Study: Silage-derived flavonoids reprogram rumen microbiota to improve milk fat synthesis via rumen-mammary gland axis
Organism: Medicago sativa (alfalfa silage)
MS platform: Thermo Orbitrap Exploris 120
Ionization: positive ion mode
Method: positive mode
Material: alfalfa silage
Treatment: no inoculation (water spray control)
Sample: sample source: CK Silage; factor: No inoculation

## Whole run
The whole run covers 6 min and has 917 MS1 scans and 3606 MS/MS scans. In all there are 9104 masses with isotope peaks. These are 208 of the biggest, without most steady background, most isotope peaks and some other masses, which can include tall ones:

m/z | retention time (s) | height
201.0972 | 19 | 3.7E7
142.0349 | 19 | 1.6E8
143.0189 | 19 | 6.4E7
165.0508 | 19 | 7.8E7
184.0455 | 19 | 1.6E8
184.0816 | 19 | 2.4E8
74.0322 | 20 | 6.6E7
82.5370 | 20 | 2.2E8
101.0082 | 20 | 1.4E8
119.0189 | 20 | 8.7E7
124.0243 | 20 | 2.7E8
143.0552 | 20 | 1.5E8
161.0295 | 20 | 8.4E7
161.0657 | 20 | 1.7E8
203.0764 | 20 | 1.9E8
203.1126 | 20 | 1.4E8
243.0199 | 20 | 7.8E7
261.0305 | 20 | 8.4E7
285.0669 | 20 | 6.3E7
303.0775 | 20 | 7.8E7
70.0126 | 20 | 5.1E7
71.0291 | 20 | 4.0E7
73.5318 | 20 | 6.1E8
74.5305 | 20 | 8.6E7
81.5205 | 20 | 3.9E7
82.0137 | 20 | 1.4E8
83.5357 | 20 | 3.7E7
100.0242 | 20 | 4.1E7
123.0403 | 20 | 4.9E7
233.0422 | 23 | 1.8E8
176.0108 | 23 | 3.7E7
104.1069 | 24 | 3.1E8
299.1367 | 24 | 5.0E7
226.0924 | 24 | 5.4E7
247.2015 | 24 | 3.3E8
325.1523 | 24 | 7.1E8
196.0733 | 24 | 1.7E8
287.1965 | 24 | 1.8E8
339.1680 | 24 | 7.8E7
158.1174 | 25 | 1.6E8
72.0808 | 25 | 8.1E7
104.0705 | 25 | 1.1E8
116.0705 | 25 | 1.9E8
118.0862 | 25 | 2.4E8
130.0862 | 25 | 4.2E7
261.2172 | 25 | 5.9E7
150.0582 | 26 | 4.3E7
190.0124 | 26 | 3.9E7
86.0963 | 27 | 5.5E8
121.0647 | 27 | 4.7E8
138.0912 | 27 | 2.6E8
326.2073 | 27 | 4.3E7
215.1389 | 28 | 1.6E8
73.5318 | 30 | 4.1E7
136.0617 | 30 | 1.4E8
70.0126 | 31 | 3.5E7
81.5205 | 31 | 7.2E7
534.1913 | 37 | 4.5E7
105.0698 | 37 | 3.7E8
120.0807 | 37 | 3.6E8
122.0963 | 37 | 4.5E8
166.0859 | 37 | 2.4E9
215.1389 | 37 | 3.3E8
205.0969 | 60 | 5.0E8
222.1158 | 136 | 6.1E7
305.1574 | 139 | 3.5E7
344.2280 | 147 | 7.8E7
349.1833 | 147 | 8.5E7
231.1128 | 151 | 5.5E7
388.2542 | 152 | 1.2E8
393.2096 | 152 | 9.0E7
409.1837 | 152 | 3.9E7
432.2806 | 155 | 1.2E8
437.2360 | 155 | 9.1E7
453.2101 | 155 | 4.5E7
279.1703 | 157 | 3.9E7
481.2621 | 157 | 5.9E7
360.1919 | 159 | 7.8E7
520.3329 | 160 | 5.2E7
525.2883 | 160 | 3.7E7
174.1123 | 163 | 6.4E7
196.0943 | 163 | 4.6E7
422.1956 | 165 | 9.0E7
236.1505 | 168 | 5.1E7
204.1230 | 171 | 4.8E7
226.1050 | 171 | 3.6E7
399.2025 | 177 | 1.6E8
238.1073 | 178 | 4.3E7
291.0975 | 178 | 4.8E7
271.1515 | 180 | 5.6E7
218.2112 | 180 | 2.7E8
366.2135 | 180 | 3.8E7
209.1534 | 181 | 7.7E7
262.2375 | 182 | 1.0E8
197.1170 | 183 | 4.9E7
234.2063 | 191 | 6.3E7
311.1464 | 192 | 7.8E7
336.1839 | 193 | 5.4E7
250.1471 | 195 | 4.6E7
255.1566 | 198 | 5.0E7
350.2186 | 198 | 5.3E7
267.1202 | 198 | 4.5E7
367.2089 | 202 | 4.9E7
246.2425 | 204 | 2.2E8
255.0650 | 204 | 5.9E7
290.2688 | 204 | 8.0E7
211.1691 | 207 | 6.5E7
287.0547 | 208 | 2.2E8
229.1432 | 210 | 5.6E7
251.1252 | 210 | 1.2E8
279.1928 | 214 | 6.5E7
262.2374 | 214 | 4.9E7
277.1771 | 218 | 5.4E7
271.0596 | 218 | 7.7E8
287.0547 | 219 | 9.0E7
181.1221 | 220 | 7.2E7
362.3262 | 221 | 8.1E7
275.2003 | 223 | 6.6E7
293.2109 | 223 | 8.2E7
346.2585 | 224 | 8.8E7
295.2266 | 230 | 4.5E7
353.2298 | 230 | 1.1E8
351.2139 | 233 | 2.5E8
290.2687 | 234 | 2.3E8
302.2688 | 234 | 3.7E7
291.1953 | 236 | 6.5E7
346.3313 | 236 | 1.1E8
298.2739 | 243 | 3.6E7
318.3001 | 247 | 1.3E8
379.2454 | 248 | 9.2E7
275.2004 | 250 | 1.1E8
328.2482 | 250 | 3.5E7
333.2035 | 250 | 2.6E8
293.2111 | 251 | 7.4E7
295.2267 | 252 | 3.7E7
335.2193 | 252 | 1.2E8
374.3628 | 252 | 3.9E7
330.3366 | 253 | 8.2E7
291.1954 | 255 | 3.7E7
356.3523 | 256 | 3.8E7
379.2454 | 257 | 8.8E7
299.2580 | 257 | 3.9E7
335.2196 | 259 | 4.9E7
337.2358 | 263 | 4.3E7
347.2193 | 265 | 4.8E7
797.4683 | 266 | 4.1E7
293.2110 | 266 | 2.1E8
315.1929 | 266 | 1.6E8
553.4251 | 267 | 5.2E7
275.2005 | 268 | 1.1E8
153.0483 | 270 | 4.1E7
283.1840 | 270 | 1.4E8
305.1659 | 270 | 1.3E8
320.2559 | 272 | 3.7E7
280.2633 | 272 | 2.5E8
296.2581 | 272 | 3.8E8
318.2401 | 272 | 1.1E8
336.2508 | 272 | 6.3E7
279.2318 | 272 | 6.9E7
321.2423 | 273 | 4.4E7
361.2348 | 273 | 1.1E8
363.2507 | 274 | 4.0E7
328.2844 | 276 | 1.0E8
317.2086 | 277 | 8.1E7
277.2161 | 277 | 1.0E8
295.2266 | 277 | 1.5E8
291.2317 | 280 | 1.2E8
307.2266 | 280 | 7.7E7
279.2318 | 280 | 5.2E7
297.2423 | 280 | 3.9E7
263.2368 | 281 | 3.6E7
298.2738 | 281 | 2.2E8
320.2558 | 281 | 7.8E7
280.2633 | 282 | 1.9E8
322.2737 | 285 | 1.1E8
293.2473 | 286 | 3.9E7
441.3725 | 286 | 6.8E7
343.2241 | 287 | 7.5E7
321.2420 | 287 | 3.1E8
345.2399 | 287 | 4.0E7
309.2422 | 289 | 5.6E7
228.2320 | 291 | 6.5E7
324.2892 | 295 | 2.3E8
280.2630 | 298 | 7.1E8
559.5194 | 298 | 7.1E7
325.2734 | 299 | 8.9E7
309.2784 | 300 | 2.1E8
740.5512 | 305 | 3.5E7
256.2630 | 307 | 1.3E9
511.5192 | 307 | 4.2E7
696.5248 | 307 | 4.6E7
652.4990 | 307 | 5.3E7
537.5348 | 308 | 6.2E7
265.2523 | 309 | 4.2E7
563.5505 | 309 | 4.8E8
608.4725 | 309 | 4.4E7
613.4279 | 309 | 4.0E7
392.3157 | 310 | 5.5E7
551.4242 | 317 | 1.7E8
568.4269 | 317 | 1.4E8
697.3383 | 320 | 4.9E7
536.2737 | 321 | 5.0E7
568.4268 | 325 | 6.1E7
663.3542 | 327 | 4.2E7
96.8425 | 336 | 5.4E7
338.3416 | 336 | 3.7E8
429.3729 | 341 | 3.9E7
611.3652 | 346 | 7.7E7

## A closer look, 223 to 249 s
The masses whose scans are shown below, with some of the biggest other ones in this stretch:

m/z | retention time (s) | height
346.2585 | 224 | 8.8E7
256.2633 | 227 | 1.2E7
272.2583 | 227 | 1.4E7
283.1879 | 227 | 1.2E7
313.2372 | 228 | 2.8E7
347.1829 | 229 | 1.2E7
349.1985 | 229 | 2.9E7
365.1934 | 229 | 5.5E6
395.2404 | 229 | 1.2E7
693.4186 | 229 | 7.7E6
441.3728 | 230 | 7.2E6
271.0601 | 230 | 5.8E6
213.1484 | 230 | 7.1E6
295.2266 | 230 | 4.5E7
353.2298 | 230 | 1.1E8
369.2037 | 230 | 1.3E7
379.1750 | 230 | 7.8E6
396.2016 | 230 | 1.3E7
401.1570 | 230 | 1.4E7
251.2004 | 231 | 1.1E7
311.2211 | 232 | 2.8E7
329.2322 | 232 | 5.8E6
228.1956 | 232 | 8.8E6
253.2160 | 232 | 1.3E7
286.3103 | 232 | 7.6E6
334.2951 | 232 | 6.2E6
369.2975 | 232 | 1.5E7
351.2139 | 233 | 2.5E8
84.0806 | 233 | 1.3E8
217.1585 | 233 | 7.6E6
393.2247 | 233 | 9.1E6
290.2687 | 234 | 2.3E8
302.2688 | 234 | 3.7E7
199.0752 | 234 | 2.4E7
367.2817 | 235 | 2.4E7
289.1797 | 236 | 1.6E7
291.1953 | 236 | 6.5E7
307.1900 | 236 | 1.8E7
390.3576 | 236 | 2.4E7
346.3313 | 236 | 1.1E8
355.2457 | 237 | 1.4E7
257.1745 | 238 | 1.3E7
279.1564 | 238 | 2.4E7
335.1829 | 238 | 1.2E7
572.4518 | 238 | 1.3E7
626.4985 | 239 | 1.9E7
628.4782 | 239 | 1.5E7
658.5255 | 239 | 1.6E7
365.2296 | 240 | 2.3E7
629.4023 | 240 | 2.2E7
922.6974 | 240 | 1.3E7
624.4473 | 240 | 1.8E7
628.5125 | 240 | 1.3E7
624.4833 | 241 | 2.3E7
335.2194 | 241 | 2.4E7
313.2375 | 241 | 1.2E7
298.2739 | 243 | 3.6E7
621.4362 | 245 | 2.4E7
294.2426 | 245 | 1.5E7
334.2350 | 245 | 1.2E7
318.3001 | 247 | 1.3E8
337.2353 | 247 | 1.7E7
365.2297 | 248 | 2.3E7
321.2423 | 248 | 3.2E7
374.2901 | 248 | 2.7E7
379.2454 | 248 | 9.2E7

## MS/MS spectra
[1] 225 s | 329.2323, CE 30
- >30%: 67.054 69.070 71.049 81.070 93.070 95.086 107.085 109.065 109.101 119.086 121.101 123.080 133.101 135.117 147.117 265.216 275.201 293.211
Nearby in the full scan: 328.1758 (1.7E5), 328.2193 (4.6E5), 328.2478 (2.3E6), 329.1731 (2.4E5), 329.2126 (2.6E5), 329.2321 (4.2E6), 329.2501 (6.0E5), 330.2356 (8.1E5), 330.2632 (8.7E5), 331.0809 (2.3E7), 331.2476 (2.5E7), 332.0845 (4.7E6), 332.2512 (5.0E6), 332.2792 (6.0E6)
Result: Mass differences fit 2 H2O to 293.211, 3 H2O to 275.201, CH2O2 + H2O to 265.216. By mass alone: 121.101 C9H13+, 107.085 C8H11+, 95.086 C7H11+, 93.070 C7H9+, 81.070 C6H9+. No confident formula. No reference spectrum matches.

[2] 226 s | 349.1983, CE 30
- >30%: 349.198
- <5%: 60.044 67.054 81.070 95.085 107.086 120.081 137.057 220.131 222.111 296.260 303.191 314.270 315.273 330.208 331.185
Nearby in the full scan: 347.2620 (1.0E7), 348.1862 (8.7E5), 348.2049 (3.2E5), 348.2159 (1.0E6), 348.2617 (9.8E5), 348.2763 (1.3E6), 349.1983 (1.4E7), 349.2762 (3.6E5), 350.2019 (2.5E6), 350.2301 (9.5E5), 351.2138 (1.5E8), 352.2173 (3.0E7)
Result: By mass alone: 120.081 C8H10N+, 95.085 C7H11+, 81.070 C6H9+, 67.054 C5H7+, 60.044 C2H6NO+. No confident formula. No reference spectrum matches.

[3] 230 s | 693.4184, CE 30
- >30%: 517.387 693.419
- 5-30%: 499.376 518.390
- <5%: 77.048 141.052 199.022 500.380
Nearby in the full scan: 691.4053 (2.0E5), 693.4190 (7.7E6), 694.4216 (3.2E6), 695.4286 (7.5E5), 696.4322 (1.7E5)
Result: Peaks explained: 517.387 C30H54NaO5+, 499.376 C30H52NaO4+. Ion C36H62NaO11+, likely [M+Na]+ of C36H62O11; structure open. Confidence 0.94.

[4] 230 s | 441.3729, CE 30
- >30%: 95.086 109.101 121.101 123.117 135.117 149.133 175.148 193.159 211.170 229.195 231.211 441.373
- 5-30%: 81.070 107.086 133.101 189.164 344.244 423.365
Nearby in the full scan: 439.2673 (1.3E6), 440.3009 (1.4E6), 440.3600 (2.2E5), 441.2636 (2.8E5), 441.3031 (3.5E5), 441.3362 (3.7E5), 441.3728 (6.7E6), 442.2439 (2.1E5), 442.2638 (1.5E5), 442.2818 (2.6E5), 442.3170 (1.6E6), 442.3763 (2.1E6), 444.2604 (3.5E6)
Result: Ion C30H49O2+, likely [M+H]+ of C30H48O2; structure open. Confidence 0.80.
Structure candidates for C30H48O2 [M+H]+, most likely first: allobetulone, CC1(C)CCC23CCC4(C)C(CCC5C6(C)CCC(=O)C(C)(C)C6CCC54C)C2C1OC3: 0.08 | Canophyllal, CC1C(=O)CCC2C1(C)CCC1C2(C)CCC2(C)C3CC(C)(C)CCC3(C=O)CCC12C: 0.06 | none of these: 0.86

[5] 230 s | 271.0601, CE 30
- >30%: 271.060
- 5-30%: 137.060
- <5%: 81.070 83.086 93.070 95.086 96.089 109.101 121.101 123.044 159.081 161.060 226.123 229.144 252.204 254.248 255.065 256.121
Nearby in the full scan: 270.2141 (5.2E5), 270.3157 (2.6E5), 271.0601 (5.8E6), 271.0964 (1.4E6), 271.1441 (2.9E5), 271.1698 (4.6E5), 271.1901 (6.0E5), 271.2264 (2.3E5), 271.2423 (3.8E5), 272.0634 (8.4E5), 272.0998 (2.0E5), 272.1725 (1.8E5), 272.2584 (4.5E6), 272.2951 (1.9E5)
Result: Ion formula C15H11O5+; adduct and structure open. This scan alone may not settle the call.

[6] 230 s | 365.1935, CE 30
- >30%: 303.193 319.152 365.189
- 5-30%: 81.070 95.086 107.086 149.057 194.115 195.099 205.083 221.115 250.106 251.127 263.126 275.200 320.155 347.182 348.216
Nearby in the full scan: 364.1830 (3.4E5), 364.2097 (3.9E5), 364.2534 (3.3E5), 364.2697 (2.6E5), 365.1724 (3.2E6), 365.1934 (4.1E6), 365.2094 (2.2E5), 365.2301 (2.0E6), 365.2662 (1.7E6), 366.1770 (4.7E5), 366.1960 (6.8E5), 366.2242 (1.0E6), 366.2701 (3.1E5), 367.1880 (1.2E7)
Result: Mass differences fit C2H6O to 319.152. By mass alone: 107.086 C8H11+, 95.086 C7H11+, 81.070 C6H9+. Formula candidates: C18H30NaO6+ 0.28. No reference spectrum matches. The spectrum may be mixed.

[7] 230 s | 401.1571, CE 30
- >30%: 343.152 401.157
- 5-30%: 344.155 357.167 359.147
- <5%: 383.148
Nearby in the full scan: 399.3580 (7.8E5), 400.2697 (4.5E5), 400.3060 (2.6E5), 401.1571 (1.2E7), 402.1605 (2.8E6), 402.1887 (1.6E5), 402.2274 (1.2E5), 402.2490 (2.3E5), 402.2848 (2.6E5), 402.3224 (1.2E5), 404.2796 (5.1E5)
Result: Best ion formula, uncertain: C20H26NaO7+. Confidence 0.84.

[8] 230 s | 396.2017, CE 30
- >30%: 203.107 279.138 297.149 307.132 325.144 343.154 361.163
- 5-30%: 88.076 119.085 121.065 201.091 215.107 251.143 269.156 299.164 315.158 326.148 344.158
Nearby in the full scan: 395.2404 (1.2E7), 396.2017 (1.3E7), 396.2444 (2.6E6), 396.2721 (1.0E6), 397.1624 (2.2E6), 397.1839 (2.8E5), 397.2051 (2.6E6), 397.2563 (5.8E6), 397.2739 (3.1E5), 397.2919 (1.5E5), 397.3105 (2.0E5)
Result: Comes out with scan 7, and the two masses fit one molecule, C20H26O7, as [M+Na]+ there and [M+NH4]+ here. The ion is then C20H30NO7+.

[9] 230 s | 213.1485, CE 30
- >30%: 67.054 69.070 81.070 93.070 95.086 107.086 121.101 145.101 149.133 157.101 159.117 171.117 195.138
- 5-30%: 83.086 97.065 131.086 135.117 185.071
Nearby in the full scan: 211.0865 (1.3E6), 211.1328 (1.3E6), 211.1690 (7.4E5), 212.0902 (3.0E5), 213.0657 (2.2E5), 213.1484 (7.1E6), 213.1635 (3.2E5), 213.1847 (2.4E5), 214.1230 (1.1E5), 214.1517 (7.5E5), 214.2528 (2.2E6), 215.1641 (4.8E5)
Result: Assigned ions: 149.133 C11H17+, 81.070 C6H9+. Formula only (level 4): ion C12H21O3+; adduct uncertain.

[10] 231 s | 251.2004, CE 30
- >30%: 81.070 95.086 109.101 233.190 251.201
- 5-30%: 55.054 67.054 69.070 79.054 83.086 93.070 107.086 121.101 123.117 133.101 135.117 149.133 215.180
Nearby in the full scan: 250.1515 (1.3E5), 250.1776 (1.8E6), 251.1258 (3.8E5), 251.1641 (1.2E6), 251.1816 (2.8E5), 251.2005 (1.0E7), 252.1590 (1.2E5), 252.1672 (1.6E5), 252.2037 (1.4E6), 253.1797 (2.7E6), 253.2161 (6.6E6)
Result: Peaks explained: 233.190 C16H25O+, 121.101 C9H13+, 109.101 C8H13+, 95.086 C7H11+, 81.070 C6H9+, 67.054 C5H7+. Ion formula C16H27O2+; adduct and structure open. Confidence 1.00. Class: Fatty Acyls.

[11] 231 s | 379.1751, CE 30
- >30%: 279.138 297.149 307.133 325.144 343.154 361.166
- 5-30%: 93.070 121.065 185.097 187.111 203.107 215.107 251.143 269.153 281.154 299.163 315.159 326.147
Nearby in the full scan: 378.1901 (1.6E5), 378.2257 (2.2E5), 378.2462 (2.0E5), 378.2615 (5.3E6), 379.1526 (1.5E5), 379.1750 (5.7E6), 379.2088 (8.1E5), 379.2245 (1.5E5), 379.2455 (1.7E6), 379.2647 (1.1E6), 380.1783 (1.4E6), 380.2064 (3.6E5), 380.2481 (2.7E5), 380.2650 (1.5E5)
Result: Appears at about the same time as scan 7, and together they fit one molecule, C20H26O7, as [M+Na]+ there and [M+H]+ here. The ion is then C20H27O7+.

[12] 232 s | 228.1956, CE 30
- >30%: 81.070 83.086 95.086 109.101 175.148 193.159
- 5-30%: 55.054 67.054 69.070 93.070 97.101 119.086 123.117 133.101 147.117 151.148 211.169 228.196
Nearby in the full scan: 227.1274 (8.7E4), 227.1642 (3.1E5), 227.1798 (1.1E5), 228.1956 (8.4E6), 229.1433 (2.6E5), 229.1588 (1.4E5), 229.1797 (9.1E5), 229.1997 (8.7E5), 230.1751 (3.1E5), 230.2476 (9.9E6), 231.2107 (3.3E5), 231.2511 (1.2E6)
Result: Ion formula C13H26NO2+; adduct and structure open. Confidence 1.00. Class: Fatty Acyls.

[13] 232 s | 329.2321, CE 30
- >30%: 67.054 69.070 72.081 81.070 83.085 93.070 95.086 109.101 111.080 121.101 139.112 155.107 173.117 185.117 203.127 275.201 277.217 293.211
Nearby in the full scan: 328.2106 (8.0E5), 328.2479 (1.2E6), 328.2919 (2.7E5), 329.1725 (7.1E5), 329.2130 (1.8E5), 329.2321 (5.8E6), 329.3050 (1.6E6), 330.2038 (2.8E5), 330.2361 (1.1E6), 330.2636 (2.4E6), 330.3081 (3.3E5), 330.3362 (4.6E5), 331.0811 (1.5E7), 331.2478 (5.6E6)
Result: Ion formula C18H33O5+; adduct and structure open. Confidence 0.96.

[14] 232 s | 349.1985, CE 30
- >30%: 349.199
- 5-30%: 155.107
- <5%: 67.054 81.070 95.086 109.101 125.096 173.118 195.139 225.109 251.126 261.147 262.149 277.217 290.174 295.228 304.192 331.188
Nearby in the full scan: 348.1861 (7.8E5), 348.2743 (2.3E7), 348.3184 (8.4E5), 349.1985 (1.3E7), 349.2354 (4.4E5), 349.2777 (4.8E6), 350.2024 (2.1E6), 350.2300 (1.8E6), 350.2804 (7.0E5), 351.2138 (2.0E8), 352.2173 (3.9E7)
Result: Mass differences fit H2O to 331.188. Ion C18H30NaO5+, likely [M+Na]+ of C18H30O5; structure open. This scan alone may not settle the call. Confidence 0.89.

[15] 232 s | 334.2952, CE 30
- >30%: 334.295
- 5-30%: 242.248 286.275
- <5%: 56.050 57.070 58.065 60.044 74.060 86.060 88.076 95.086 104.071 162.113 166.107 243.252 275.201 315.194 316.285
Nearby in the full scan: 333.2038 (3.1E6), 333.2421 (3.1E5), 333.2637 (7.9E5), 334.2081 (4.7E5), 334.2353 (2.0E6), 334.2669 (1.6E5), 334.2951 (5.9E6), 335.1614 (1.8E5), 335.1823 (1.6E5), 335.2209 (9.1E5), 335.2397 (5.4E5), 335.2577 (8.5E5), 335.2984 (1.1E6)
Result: Assigned ions: 286.275 C17H36NO2+, 242.248 C15H32NO+, 166.107 C6H16NO4+. Ion C18H40NO4+, likely [M+H]+ of C18H39NO4; structure open. Confidence 0.91. Class: Organonitrogen compounds.
Structure candidates for C18H39NO4 [M+H]+, most likely first: CCCCCCCCCCCC[N+]([O-])(CCO)CCOCCO (in silico): 0.12 | 3-[2,3-dihydroxypropyl(dodecyl)amino]propane-1,2-diol, CCCCCCCCCCCCN(CC(O)CO)CC(O)CO: 0.11 | none of these: 0.77

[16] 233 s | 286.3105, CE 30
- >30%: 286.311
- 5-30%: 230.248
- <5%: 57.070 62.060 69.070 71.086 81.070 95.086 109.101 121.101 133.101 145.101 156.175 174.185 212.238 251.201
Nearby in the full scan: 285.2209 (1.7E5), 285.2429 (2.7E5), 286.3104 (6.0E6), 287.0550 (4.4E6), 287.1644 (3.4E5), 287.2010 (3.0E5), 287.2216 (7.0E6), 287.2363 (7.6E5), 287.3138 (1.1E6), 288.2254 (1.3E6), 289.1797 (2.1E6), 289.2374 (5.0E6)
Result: Ion formula C18H40NO+; adduct and structure open. Confidence 0.99.

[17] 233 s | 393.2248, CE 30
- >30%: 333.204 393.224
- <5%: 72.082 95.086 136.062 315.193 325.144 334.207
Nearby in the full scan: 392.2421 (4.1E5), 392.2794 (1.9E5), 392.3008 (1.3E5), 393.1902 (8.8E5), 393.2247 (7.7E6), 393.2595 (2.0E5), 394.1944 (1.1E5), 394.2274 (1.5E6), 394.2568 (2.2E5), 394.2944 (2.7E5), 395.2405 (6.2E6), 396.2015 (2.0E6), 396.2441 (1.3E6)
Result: Ion C20H34NaO6+, likely [M+Na]+ of C20H34O6; structure open. Confidence 0.96.

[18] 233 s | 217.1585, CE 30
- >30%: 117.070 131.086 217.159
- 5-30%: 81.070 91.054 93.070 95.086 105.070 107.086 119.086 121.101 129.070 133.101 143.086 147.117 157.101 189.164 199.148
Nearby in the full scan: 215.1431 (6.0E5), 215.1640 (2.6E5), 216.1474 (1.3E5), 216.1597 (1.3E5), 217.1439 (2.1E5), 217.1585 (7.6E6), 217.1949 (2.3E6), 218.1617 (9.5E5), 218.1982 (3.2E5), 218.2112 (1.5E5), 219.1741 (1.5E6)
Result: Ion formula C15H21O+; adduct and structure open. Confidence 1.00.

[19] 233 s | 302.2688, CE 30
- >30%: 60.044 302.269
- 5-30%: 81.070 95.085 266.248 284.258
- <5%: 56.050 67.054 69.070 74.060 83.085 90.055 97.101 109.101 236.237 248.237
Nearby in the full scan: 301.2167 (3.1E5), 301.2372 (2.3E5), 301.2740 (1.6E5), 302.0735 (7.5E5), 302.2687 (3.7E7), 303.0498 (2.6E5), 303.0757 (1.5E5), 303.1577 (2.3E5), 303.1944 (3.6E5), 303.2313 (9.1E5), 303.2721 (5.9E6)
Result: Level 3: related to Cer 20:0;O3, with -C3H6O (-58.0419 Da). So [M+H]+ of C17H35NO3. The link is tentative.

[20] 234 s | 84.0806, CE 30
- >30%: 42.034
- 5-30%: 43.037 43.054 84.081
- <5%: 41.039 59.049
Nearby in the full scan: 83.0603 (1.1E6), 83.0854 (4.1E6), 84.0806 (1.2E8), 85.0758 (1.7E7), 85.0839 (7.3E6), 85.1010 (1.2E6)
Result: Mass differences fit C3H6 to 42.034. Fragments: 43.054 C3H7+, 42.034 C2H4N+. Ion C5H10N+, likely [M+H]+ of C5H9N; structure open. Confidence 0.88. Class: Organonitrogen compounds.
Structure candidates for C5H9N [M+H]+, most likely first: Isovaleronitrile, CC(C)CC#N: 0.32 | none of these: 0.68

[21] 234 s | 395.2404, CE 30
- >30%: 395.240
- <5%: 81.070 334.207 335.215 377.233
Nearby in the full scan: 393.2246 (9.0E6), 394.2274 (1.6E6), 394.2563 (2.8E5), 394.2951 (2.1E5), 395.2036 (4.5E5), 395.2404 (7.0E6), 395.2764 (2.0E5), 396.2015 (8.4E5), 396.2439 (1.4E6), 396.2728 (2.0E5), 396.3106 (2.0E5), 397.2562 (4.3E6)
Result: Best ion formula, uncertain: C20H36NaO6+. This scan alone may not settle the call.

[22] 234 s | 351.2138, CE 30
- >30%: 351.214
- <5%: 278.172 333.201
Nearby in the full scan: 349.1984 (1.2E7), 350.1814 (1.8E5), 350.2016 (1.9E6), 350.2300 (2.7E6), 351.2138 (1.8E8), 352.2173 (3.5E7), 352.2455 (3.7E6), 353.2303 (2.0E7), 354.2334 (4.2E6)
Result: Elutes with scan 13, and together they fit one molecule, C18H32O5, as [M+H]+ there and [M+Na]+ here. That would make the ion C18H32NaO5+.

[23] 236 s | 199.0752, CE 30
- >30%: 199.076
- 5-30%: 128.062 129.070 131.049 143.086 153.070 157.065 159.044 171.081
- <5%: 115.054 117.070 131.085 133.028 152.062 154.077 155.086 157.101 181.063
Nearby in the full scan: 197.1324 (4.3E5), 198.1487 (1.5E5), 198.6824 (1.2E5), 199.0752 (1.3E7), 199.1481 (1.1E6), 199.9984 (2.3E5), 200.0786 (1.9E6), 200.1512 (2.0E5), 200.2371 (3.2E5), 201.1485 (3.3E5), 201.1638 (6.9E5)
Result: Ion formula C13H11O2+; adduct and structure open. Confidence 1.00.

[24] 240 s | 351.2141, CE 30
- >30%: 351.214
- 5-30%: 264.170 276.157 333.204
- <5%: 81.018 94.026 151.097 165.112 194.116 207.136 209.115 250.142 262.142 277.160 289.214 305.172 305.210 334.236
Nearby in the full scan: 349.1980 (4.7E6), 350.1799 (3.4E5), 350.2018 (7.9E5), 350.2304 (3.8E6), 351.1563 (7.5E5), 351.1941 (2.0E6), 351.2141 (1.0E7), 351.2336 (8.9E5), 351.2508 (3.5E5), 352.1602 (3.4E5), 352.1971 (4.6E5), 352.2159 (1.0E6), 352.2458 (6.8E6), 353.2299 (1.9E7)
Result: Comes out with scan 13, and the two masses fit one molecule, C18H32O5, as [M+H]+ there and [M+Na]+ here. So this ion is probably C18H32NaO5+.

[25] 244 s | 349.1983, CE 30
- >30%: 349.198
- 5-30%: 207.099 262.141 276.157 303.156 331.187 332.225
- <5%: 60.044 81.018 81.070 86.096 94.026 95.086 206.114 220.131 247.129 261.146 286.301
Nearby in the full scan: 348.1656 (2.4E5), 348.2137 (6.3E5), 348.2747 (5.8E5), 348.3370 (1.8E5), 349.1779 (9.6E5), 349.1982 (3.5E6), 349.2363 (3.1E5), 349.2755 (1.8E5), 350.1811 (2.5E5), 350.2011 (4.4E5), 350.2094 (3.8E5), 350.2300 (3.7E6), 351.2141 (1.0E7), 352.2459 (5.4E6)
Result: Mass differences fit H2O to 331.187, C2H6O to 303.156. By mass alone: 95.086 C7H11+, 86.096 C5H12N+, 81.070 C6H9+, 60.044 C2H6NO+. No confident formula. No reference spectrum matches.

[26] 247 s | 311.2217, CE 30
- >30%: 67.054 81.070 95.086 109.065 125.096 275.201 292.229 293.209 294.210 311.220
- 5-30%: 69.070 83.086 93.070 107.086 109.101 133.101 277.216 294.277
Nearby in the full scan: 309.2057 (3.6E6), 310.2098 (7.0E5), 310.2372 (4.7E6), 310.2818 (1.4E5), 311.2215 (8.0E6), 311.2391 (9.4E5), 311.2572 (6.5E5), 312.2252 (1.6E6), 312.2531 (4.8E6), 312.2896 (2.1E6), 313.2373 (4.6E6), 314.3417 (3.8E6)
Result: This mass peaks at the same time as that of scan 13, and the two masses fit one molecule, C18H32O5, as [M+H]+ there and [M+H-H2O]+ here. The ion is then C18H31O4+.

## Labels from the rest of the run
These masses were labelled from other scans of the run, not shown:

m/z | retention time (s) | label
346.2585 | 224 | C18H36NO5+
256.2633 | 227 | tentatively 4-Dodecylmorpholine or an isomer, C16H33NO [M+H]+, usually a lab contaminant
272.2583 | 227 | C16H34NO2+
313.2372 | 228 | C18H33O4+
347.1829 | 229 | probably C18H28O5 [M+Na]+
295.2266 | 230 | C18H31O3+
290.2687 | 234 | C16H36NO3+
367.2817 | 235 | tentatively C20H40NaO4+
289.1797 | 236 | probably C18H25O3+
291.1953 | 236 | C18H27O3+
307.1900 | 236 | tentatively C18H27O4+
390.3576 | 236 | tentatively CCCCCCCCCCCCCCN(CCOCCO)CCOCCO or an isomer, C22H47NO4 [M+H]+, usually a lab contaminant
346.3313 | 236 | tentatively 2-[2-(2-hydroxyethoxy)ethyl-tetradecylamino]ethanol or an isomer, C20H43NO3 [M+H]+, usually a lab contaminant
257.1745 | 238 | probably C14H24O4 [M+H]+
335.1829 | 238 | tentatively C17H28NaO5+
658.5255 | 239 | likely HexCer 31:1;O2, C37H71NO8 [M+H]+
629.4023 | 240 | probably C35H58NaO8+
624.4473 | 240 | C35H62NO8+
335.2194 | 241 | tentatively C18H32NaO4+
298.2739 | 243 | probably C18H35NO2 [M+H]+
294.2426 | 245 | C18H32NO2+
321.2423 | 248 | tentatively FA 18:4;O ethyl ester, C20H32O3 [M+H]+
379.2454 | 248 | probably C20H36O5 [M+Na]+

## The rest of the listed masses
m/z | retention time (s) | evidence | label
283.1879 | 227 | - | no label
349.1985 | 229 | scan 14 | probably C18H30O5 [M+Na]+
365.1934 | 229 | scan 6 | no label
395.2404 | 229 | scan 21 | tentatively C20H36NaO6+
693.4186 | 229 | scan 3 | probably C36H62O11 [M+Na]+
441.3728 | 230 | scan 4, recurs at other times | probably C30H48O2 [M+H]+ (perhaps background, or a peak's tail)
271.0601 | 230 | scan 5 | probably C15H11O5+
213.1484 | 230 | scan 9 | C12H21O3+
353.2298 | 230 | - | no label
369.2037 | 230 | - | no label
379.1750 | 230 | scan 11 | probably C20H26O7 [M+H]+
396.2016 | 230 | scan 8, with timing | probably [M+NH4]+ of the molecule that gives 379.1750 (C20H26O7)
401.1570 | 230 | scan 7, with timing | probably [M+Na]+ of the molecule that gives 379.1750 (C20H26O7)
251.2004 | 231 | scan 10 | C16H27O2+
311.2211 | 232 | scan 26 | C18H31O4+
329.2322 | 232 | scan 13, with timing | probably [M+H]+ of the molecule that gives 351.2139 (C18H32O5)
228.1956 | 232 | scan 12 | C13H26NO2+
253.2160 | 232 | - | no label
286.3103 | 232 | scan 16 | C18H40NO+
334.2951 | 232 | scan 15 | probably C18H39NO4 [M+H]+
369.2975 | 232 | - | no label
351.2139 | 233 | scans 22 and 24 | probably C18H32O5 [M+Na]+
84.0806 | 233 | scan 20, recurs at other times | probably C5H9N [M+H]+ (perhaps background, or a peak's tail)
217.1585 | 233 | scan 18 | C15H21O+
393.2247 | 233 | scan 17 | probably C20H34O6 [M+Na]+
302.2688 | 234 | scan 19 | probably C17H35NO3 [M+H]+
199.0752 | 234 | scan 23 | C13H11O2+
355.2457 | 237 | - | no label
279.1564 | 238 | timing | probably [M+Na]+ of the molecule that gives 257.1745 (C14H24O4)
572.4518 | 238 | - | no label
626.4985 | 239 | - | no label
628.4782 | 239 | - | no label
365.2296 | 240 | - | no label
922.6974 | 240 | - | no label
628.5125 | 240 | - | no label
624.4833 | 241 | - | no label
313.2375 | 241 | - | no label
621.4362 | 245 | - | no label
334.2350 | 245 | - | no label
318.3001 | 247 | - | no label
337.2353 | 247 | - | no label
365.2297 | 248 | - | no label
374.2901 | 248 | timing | probably [M+NH4]+ of the molecule that gives 379.2454 (C20H36O5)

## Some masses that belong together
- At 230 s, 3 masses probably come from one molecule, C20H26O7: 379.1750 [M+H]+, 401.1570 [M+Na]+ and 396.2016 [M+NH4]+.
- At 233 s, 2 masses probably come from one molecule, C18H32O5: 351.2139 [M+Na]+ and 329.2322 [M+H]+.
- At 238 s, 2 masses probably come from one molecule, C14H24O4: 257.1745 [M+H]+ and 279.1564 [M+Na]+.
- At 248 s, 2 masses probably come from one molecule, C20H36O5: 379.2454 [M+Na]+ and 374.2901 [M+NH4]+.